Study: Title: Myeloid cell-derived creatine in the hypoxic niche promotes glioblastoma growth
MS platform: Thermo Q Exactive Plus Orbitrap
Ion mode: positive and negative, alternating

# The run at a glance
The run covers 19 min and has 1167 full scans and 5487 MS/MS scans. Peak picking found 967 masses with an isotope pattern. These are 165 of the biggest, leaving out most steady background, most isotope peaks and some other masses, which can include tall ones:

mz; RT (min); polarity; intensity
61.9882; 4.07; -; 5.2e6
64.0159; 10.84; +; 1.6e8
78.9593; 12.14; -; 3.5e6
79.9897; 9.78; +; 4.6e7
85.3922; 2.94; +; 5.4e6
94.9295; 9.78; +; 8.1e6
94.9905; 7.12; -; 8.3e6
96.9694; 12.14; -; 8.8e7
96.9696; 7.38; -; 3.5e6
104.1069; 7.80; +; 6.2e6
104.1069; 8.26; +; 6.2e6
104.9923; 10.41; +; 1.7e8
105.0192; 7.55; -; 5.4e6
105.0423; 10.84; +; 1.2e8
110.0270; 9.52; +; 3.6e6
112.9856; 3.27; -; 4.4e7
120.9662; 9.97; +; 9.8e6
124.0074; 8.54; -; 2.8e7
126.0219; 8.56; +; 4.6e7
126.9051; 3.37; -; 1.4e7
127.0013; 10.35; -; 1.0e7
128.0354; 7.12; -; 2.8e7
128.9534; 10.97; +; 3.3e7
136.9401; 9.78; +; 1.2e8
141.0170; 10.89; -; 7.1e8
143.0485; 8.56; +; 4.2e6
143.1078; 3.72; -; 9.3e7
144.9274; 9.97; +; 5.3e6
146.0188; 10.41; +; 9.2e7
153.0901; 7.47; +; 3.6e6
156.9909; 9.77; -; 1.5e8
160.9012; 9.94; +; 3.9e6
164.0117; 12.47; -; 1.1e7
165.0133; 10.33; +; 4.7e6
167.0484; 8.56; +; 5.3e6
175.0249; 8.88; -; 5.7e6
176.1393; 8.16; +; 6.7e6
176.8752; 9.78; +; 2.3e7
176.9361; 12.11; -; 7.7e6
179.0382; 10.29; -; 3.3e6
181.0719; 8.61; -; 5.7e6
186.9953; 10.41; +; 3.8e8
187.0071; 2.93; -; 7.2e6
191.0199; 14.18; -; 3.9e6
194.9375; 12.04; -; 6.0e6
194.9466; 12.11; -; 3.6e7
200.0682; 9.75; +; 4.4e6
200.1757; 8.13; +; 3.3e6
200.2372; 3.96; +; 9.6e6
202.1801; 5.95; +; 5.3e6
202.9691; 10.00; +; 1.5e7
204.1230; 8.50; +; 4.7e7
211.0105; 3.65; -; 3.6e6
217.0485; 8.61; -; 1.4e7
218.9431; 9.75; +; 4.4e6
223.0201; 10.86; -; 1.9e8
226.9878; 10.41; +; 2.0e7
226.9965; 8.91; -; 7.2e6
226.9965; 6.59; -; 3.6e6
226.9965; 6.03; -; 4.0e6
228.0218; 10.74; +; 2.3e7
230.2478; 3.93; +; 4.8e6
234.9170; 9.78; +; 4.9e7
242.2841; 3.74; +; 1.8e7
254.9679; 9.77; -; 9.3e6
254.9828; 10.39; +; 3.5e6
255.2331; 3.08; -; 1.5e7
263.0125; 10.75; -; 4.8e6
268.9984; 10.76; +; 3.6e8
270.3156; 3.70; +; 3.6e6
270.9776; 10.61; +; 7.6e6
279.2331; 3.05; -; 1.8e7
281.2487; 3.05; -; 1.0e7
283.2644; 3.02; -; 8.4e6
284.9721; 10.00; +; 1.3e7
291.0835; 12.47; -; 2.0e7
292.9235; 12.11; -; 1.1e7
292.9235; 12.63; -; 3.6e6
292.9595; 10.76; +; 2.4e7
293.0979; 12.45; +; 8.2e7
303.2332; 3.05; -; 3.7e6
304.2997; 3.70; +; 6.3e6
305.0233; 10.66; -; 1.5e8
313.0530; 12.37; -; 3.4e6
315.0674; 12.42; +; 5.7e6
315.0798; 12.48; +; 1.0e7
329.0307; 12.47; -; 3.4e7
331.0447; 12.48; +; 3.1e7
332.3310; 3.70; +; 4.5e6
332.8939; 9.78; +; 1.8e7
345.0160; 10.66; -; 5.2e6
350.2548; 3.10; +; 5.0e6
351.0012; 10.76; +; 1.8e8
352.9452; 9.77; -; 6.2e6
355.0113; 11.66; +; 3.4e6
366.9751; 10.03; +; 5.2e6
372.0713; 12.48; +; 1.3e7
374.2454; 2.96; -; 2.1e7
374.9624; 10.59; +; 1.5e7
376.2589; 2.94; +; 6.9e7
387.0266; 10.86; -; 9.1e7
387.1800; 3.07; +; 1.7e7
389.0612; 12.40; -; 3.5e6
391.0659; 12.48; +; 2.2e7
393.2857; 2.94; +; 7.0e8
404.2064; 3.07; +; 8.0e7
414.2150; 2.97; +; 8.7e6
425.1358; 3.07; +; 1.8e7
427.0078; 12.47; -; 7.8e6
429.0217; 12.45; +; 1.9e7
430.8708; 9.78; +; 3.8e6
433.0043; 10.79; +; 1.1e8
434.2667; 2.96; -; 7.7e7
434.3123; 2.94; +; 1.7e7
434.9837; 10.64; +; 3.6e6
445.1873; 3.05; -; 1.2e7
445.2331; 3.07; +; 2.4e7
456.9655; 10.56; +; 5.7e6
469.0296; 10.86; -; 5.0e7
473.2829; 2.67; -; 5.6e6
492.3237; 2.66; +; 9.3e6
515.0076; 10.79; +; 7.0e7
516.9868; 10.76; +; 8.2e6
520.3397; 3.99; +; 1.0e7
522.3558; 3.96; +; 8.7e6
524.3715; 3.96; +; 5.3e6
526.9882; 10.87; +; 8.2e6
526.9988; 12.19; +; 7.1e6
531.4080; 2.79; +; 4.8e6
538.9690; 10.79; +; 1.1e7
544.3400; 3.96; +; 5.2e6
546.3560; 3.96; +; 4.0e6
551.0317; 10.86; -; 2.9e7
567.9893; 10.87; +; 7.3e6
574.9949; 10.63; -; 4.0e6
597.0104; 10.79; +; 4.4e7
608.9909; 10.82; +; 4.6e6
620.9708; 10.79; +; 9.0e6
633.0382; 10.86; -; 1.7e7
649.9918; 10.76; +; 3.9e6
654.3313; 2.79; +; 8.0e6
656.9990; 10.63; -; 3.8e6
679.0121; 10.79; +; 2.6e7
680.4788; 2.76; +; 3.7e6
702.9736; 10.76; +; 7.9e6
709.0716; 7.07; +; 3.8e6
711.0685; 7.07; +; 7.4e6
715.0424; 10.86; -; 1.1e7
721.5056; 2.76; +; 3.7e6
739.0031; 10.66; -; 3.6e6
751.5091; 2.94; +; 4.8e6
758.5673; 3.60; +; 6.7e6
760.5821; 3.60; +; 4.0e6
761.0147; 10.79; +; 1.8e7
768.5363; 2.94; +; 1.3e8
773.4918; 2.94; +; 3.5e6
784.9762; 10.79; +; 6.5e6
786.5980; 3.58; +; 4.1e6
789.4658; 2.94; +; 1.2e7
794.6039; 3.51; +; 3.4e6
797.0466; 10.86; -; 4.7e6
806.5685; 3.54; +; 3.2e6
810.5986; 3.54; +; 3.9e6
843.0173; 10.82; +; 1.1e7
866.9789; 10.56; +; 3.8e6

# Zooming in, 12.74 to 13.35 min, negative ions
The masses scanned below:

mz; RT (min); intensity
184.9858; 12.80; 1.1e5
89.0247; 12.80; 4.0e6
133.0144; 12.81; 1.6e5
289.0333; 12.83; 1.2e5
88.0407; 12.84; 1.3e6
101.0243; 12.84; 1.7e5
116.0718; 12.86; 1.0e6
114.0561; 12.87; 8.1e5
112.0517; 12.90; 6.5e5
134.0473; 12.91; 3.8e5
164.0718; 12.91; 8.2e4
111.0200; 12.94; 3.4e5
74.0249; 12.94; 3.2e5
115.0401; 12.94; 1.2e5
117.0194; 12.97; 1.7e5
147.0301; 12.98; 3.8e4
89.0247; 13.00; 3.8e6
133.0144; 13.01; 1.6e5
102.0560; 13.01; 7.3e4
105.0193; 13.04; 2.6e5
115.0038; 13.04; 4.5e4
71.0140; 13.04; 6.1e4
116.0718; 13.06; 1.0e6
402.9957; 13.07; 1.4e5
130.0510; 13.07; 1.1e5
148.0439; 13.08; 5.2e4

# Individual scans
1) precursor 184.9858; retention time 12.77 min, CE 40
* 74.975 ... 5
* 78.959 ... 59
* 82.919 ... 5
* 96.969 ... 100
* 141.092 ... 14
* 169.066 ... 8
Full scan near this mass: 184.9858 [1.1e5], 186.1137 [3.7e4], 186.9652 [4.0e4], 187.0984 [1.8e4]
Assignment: Likely inorganic or metal-containing ion. (p = 0.80)

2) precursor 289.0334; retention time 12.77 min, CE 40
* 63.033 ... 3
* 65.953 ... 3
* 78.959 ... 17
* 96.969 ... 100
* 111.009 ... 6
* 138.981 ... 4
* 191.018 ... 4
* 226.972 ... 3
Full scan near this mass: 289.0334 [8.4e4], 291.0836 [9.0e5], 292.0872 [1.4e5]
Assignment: C7H14O10P-; most likely C7H15O10P as [M-H]-. No structure assigned. (p = 0.93).
Peak assignments: m/z 78.959 O3P-; m/z 96.969 H2O4P- (C7H12O6 lost); m/z 111.009 C5H3O3-; m/z 138.981 C2H4O5P- (C5H10O5 lost)
Chance of each structure for C7H15O10P [M-H]-: O=C(C(O)C(O)CO)C(O)C(O)COP(=O)(O)O (0.21); O=P(O)(O)OCC1(O)OC(CO)C(O)C(O)C1O (0.05); glycero-manno-heptose 7-phosphate, O=P(O)(O)OCC(O)C1OC(O)C(O)C(O)C1O (0.05); glycero-manno-heptose 1-phosphate, O=P(O)(O)OC1OC(C(O)CO)C(O)C(O)C1O (0.03); not listed (0.66)

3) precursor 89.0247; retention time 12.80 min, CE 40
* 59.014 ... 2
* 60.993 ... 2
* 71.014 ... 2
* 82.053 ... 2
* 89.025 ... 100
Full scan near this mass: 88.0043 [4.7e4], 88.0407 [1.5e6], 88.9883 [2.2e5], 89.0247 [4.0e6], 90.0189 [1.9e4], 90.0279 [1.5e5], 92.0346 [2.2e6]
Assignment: C3H5O3-; most likely C3H6O3 as [M-H]-. No structure assigned. (p = 0.92).
Peak assignments: m/z 59.014 C2H3O2- (CH2O lost); m/z 60.993 CHO3- (C2H4 lost); m/z 71.014 C3H3O2- (H2O lost); m/z 89.025 precursor
Chance of each structure for C3H6O3 [M-H]-: Glyceraldehyde, O=CC(O)CO (0.41); 3-hydroxypropionic acid, O=C(O)CCO (0.03); not listed (0.56)

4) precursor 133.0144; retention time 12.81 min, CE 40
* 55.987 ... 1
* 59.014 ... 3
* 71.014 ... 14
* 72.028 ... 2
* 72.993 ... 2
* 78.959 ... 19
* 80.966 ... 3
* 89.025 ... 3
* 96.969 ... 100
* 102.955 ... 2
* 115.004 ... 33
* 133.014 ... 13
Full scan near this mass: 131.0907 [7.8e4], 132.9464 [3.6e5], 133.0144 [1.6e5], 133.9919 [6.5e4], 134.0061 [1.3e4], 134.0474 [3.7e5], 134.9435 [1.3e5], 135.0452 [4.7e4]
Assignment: The ion is C4H5O5-. Much of the strong signal is not assigned to this ion. The spectrum may be mixed.

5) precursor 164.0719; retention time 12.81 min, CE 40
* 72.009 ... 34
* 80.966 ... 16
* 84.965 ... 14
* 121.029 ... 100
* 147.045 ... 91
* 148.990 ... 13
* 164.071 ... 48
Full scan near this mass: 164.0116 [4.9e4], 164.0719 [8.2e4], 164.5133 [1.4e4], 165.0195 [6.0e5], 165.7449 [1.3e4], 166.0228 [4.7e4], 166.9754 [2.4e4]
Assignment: Tentatively Phenylalanine, NC(Cc1ccccc1)C(=O)O (C9H11NO2, [M-H]-). (p = 0.54).
Peak assignments: m/z 72.009 C2H2NO2- (C7H8 lost); m/z 121.029 C7H5O2- (C2H5N lost); m/z 147.045 C9H7O2- (NH3 lost); m/z 164.071 precursor
Chance of each structure for C9H11NO2 [M-H]-: Phenylalanine, NC(Cc1ccccc1)C(=O)O (0.54); not listed (0.46)

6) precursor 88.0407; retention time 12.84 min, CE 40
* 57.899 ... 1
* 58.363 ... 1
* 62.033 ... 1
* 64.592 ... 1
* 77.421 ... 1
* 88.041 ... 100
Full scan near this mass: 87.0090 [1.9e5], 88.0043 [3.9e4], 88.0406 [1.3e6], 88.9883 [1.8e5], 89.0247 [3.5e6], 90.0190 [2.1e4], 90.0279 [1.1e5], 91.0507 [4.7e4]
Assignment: The ion is C3H6NO2-. Possibly formed in the source.

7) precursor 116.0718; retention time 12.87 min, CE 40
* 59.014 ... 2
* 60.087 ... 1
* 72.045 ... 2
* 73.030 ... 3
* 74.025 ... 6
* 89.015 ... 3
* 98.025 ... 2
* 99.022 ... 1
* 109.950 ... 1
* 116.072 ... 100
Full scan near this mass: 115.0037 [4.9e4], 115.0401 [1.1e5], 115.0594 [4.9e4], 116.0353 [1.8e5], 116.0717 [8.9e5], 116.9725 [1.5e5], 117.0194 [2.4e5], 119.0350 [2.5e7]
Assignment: The ion is C5H10NO2-. (p = 1.00). Class: Carboxylic acids and derivatives.
Peak assignments: m/z 59.014 C2H3O2- (C3H7N lost); m/z 72.045 C3H6NO- (C2H4O lost); m/z 73.030 C3H5O2- (C2H5N lost); m/z 74.025 C2H4NO2- (C3H6 lost); m/z 116.072 precursor

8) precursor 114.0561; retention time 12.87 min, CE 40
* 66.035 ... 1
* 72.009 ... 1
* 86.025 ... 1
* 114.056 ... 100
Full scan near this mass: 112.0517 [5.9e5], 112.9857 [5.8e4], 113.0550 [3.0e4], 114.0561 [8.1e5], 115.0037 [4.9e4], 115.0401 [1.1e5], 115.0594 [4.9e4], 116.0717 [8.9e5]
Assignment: C5H8NO2-; most likely C5H9NO2 as [M-H]-. No structure assigned. (p = 0.91).
Peak assignments: m/z 66.035 C4H4N- (CH4O2 lost); m/z 72.009 C2H2NO2- (C3H6 lost); m/z 86.025 C3H4NO2- (C2H4 lost); m/z 114.056 precursor
Chance of each structure for C5H9NO2 [M-H]-: norcoronamic acid, CC1CC1(N)C(=O)O (0.14); 2-propan-2-yloxyiminoacetaldehyde, CC(C)ON=CC=O (0.04); 3-ethyl-1-hydroxyazetidin-2-one, CCC1CN(O)C1=O (0.03); not listed (0.79)

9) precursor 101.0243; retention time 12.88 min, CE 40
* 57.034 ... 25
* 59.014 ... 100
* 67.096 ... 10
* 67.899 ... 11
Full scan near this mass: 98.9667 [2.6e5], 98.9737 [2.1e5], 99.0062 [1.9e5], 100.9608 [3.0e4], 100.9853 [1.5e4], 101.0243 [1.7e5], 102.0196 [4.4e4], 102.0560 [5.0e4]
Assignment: The ion is C4H5O3-. (p = 0.99).
Peak assignments: m/z 57.034 C3H5O- (CO2 lost); m/z 59.014 C2H3O2- (C2H2O lost)

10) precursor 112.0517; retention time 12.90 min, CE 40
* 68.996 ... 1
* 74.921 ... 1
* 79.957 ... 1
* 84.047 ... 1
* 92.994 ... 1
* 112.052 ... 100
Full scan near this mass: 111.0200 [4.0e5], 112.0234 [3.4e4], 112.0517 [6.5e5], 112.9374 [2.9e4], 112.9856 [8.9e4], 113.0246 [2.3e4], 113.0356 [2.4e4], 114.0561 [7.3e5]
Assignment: Ion formula probably C4H6N3O-.

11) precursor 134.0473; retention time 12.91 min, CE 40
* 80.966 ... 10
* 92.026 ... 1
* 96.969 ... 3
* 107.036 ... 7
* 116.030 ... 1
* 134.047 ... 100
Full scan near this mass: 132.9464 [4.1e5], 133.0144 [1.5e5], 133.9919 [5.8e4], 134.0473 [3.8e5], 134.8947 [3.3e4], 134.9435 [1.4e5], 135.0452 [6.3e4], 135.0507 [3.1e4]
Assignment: The ion is C5H4N5-.

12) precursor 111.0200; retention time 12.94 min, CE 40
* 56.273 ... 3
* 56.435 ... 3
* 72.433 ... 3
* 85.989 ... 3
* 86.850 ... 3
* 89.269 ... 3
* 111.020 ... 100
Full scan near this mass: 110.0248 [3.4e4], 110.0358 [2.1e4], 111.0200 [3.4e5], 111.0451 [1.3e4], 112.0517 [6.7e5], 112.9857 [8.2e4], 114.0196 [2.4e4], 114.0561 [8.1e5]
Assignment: The ion is C4H3N2O2-. This scan alone may not settle the call.

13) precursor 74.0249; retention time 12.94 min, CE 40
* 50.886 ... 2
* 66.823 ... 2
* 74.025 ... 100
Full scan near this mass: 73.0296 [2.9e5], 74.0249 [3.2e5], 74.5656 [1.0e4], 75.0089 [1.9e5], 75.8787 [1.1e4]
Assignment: Ion formula probably C2H4NO2-. Possibly formed in the source.

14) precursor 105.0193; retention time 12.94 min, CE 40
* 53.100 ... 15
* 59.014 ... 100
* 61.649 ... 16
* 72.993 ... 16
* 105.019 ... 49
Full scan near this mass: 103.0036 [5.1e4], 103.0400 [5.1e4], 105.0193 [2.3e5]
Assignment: The ion is C3H5O4-. (p = 1.00).
Peak assignments: m/z 59.014 C2H3O2- (CH2O2 lost); m/z 72.993 C2HO3- (CH4O lost); m/z 105.019 precursor

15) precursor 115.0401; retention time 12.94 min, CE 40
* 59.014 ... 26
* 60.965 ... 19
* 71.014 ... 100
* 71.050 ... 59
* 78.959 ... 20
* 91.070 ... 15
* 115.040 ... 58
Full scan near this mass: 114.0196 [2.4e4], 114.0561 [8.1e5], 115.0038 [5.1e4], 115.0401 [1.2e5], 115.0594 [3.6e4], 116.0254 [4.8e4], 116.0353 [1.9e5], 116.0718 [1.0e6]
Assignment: C5H7O3-; most likely C5H8O3 as [M-H]-. No structure assigned. (p = 0.92).
Peak assignments: m/z 59.014 C2H3O2- (C3H4O lost); m/z 71.014 C3H3O2- (C2H4O lost); m/z 71.050 C4H7O- (CO2 lost); m/z 115.040 precursor
Chance of each structure for C5H8O3 [M-H]-: 5-oxopentanoate, O=CCCCC(=O)O (0.21); not listed (0.79)

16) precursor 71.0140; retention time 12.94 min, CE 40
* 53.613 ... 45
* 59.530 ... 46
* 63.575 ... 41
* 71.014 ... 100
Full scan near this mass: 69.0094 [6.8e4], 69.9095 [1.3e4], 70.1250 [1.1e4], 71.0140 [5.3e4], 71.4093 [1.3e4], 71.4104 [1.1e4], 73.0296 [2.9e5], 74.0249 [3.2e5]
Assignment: The ion is C3H3O2-. Possibly formed in the source. Much of the strong signal is not assigned to this ion.

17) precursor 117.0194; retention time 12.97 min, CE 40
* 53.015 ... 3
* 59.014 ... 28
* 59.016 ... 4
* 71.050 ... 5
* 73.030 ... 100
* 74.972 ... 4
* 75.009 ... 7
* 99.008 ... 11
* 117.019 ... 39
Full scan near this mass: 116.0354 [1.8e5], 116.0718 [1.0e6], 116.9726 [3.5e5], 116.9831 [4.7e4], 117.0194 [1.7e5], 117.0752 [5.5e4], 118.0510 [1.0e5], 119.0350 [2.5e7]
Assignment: The ion is C4H5O4-. (p = 1.00).
Peak assignments: m/z 59.014 C2H3O2- (C2H2O2 lost); m/z 73.030 C3H5O2- (CO2 lost); m/z 75.009 C2H3O3- (C2H2O lost); m/z 99.008 C4H3O3- (H2O lost); m/z 117.019 precursor

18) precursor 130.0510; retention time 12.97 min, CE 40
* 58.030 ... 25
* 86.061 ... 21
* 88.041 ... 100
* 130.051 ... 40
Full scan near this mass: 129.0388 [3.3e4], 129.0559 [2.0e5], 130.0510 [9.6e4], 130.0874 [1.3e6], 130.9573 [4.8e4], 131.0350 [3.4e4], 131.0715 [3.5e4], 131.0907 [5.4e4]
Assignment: The ion is C5H8NO3-. (p = 1.00). Class: Carboxylic acids and derivatives.
Peak assignments: m/z 58.030 C2H4NO- (C3H4O2 lost); m/z 86.061 C4H8NO- (CO2 lost); m/z 88.041 C3H6NO2- (C2H2O lost); m/z 130.051 precursor

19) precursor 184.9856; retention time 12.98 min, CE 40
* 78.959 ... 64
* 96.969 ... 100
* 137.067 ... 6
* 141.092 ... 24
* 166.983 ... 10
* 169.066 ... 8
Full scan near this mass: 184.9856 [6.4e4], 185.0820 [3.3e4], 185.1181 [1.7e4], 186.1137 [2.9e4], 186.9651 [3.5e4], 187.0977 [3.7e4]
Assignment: Likely inorganic or metal-containing ion. (p = 0.80)

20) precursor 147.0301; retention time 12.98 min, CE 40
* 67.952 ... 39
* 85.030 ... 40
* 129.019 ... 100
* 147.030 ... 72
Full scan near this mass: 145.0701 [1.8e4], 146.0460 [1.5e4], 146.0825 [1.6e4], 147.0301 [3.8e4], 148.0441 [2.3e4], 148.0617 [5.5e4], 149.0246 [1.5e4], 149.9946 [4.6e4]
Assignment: The ion is C5H7O5-. (p = 1.00).
Peak assignments: m/z 85.030 C4H5O2- (CH2O3 lost); m/z 129.019 C5H5O4- (H2O lost); m/z 147.030 precursor

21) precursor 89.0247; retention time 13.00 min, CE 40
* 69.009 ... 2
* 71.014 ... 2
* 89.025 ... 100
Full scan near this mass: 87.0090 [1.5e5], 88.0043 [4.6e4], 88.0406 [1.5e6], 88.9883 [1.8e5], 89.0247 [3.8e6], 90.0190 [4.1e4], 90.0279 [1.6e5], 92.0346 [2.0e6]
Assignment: The ion is C3H5O3-. This scan alone may not settle the call.

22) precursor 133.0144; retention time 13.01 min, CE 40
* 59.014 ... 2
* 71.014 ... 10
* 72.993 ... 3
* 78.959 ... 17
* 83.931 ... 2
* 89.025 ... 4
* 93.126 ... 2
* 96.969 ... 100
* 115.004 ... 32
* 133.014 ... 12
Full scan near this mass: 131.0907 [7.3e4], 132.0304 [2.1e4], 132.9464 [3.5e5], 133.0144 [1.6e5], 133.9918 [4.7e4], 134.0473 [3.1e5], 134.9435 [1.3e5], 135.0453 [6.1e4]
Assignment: The ion is C4H5O5-. Much of the strong signal is not assigned to this ion. The spectrum may be mixed.

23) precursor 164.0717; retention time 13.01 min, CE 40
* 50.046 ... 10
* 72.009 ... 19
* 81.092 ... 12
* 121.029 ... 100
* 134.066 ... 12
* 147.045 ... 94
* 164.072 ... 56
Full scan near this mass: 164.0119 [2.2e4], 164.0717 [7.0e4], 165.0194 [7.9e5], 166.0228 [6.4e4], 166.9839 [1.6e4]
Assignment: Tentatively Phenylalanine, NC(Cc1ccccc1)C(=O)O (C9H11NO2, [M-H]-). (p = 0.54).
Peak assignments: m/z 72.009 C2H2NO2- (C7H8 lost); m/z 121.029 C7H5O2- (C2H5N lost); m/z 147.045 C9H7O2- (NH3 lost); m/z 164.072 precursor
Chance of each structure for C9H11NO2 [M-H]-: Phenylalanine, NC(Cc1ccccc1)C(=O)O (0.54); not listed (0.46)

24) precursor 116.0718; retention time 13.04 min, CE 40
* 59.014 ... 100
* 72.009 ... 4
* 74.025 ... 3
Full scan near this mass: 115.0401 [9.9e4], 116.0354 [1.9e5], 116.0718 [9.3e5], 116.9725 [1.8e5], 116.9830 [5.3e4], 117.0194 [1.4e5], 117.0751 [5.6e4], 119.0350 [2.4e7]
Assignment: The ion is C5H10NO2-. (p = 1.00).
Peak assignments: m/z 59.014 C2H3O2- (C3H7N lost); m/z 72.009 C2H2NO2- (C3H8 lost)

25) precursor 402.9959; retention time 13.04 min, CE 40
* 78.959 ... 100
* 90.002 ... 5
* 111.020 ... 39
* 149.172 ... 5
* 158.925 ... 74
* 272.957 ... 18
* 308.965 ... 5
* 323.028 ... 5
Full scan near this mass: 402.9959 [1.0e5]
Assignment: [M-H]- of C9H14N2O12P2, probably Uridine 5'-diphosphate, O=c1ccn(C2OC(COP(=O)(O)OP(=O)(O)O)C(O)C2O)c(=O)[nH]1. (p = 0.89). Class: Pyrimidine nucleotides.
Peak assignments: m/z 78.959 O3P- metaphosphate; m/z 111.020 C4H3N2O2- from *n1ccc(=O)[nH]c1=O; m/z 272.957 C5H7O9P2- (C4H6N2O3 lost); m/z 323.028 C9H12N2O9P- from *OP(=O)(O)OCC1OC(n2ccc(=O)[nH]c2=O)C(O)C1O
Chance of each structure for C9H14N2O12P2 [M-H]-: Uridine 5'-diphosphate, O=c1ccn(C2OC(COP(=O)(O)OP(=O)(O)O)C(O)C2O)c(=O)[nH]1 (0.89); not listed (0.11)

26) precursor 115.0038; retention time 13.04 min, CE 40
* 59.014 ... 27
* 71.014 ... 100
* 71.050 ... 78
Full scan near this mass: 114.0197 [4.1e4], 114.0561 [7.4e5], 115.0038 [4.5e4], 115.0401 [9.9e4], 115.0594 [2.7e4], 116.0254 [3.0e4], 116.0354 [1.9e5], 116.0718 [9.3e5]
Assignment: The ion is C4H3O4-. (p = 1.00).
Peak assignments: m/z 59.014 C2H3O2- (C2O2 lost); m/z 71.014 C3H3O2- (CO2 lost)

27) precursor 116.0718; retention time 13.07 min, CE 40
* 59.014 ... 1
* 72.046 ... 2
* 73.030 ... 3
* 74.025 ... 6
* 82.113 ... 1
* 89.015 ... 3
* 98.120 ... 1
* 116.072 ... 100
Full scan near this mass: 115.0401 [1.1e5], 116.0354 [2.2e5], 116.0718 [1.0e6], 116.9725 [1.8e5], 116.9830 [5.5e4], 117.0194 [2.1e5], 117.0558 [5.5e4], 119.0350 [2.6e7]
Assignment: The ion is C5H10NO2-. (p = 0.98). Class: Carboxylic acids and derivatives. This scan alone may not settle the call.
Peak assignments: m/z 59.014 C2H3O2- (C3H7N lost); m/z 72.046 C3H6NO- (C2H4O lost); m/z 73.030 C3H5O2- (C2H5N lost); m/z 74.025 C2H4NO2- (C3H6 lost); m/z 116.072 precursor

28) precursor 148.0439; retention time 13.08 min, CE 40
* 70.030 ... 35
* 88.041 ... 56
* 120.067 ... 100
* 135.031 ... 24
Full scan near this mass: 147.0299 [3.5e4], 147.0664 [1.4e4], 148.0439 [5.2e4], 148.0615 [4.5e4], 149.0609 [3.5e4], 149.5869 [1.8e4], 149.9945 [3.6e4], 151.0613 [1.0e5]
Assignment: The ion is C5H10NO2S-. Much of the strong signal is not assigned to this ion.

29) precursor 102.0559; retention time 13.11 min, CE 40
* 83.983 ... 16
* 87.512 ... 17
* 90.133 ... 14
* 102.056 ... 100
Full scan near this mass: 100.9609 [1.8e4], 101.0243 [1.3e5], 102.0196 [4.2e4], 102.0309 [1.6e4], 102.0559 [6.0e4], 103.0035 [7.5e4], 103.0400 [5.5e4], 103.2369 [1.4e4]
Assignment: The ion is C4H8NO2-. This scan alone may not settle the call. The spectrum may be mixed.

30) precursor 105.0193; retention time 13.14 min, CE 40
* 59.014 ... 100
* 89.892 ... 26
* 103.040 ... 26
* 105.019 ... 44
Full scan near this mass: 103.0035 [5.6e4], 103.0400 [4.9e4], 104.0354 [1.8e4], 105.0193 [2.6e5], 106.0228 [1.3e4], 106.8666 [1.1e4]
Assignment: The ion is C3H5O4-. (p = 1.00).
Peak assignments: m/z 59.014 C2H3O2- (CH2O2 lost); m/z 105.019 precursor

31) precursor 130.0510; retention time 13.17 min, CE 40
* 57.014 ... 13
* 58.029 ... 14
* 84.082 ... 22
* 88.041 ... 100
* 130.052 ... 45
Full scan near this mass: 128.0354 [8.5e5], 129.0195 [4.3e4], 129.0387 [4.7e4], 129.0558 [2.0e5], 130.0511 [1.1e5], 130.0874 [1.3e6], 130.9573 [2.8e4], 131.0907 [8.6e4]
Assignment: The ion is C5H8NO3-. (p = 1.00). Class: Carboxylic acids and derivatives.
Peak assignments: m/z 58.029 C2H4NO- (C3H4O2 lost); m/z 88.041 C3H6NO2- (C2H2O lost); m/z 130.052 precursor

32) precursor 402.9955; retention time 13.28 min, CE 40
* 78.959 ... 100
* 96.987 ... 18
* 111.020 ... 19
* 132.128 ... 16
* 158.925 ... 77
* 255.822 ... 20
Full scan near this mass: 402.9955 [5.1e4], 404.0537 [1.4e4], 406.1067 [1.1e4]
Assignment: [M-H]- of C9H14N2O12P2, probably Uridine 5'-diphosphate, O=c1ccn(C2OC(COP(=O)(O)OP(=O)(O)O)C(O)C2O)c(=O)[nH]1. Much of the strong signal is not assigned to this ion.

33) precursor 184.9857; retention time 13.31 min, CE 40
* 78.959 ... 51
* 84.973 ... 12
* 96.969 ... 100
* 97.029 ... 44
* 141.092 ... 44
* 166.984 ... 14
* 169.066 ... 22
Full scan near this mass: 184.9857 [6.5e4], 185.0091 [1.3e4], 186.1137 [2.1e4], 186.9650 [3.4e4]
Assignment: C3H6O7P-; most likely C3H7O7P as [M-H]-. No structure assigned. (p = 0.99).
Peak assignments: m/z 78.959 O3P- (C3H6O4 lost); m/z 96.969 H2O4P- (C3H4O3 lost)

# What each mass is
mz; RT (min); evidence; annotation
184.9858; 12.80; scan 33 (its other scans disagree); probably C3H7O7P [M-H]-
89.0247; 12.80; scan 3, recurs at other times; probably C3H6O3 [M-H]- (perhaps background, or a peak's tail)
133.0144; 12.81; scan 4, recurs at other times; probably C4H5O5- (the spectrum may be mixed) (perhaps background, or a peak's tail)
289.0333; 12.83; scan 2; probably C7H15O10P [M-H]-
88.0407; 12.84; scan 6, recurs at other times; probably C3H6NO2- (perhaps background, or a peak's tail)
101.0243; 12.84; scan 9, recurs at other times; C4H5O3- (perhaps background, or a peak's tail)
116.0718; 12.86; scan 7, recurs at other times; C5H10NO2- (perhaps background, or a peak's tail)
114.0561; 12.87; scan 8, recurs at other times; probably C5H9NO2 [M-H]- (perhaps background, or a peak's tail)
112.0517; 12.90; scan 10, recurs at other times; tentatively C4H6N3O- (perhaps background, or a peak's tail)
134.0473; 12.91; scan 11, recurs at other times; probably C5H4N5- (perhaps background, or a peak's tail)
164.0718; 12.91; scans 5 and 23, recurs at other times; tentatively Phenylalanine, C9H11NO2 [M-H]- (perhaps background, or a peak's tail)
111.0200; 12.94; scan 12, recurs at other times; probably C4H3N2O2- (perhaps background, or a peak's tail)
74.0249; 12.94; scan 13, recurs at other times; tentatively C2H4NO2- (perhaps background, or a peak's tail)
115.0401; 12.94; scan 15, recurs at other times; probably C5H8O3 [M-H]- (perhaps background, or a peak's tail)
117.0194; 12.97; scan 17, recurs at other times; C4H5O4- (perhaps background, or a peak's tail)
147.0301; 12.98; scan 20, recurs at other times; C5H7O5- (perhaps background, or a peak's tail)
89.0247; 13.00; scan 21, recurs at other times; probably C3H5O3- (perhaps background, or a peak's tail)
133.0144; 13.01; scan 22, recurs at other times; probably C4H5O5- (the spectrum may be mixed) (perhaps background, or a peak's tail)
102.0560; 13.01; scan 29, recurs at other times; probably C4H8NO2- (the spectrum may be mixed) (perhaps background, or a peak's tail)
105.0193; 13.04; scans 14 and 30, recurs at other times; C3H5O4- (perhaps background, or a peak's tail)
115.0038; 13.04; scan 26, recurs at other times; C4H3O4- (perhaps background, or a peak's tail)
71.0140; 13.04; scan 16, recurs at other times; probably C3H3O2- (the spectrum may be mixed) (perhaps background, or a peak's tail)
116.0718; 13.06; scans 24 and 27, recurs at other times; C5H10NO2- (perhaps background, or a peak's tail)
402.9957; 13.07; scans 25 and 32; likely Uridine 5'-diphosphate, C9H14N2O12P2 [M-H]-
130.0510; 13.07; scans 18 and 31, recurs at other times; C5H8NO3- (perhaps background, or a peak's tail)
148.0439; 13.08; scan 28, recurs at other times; probably C5H10NO2S- (the spectrum may be mixed) (perhaps background, or a peak's tail)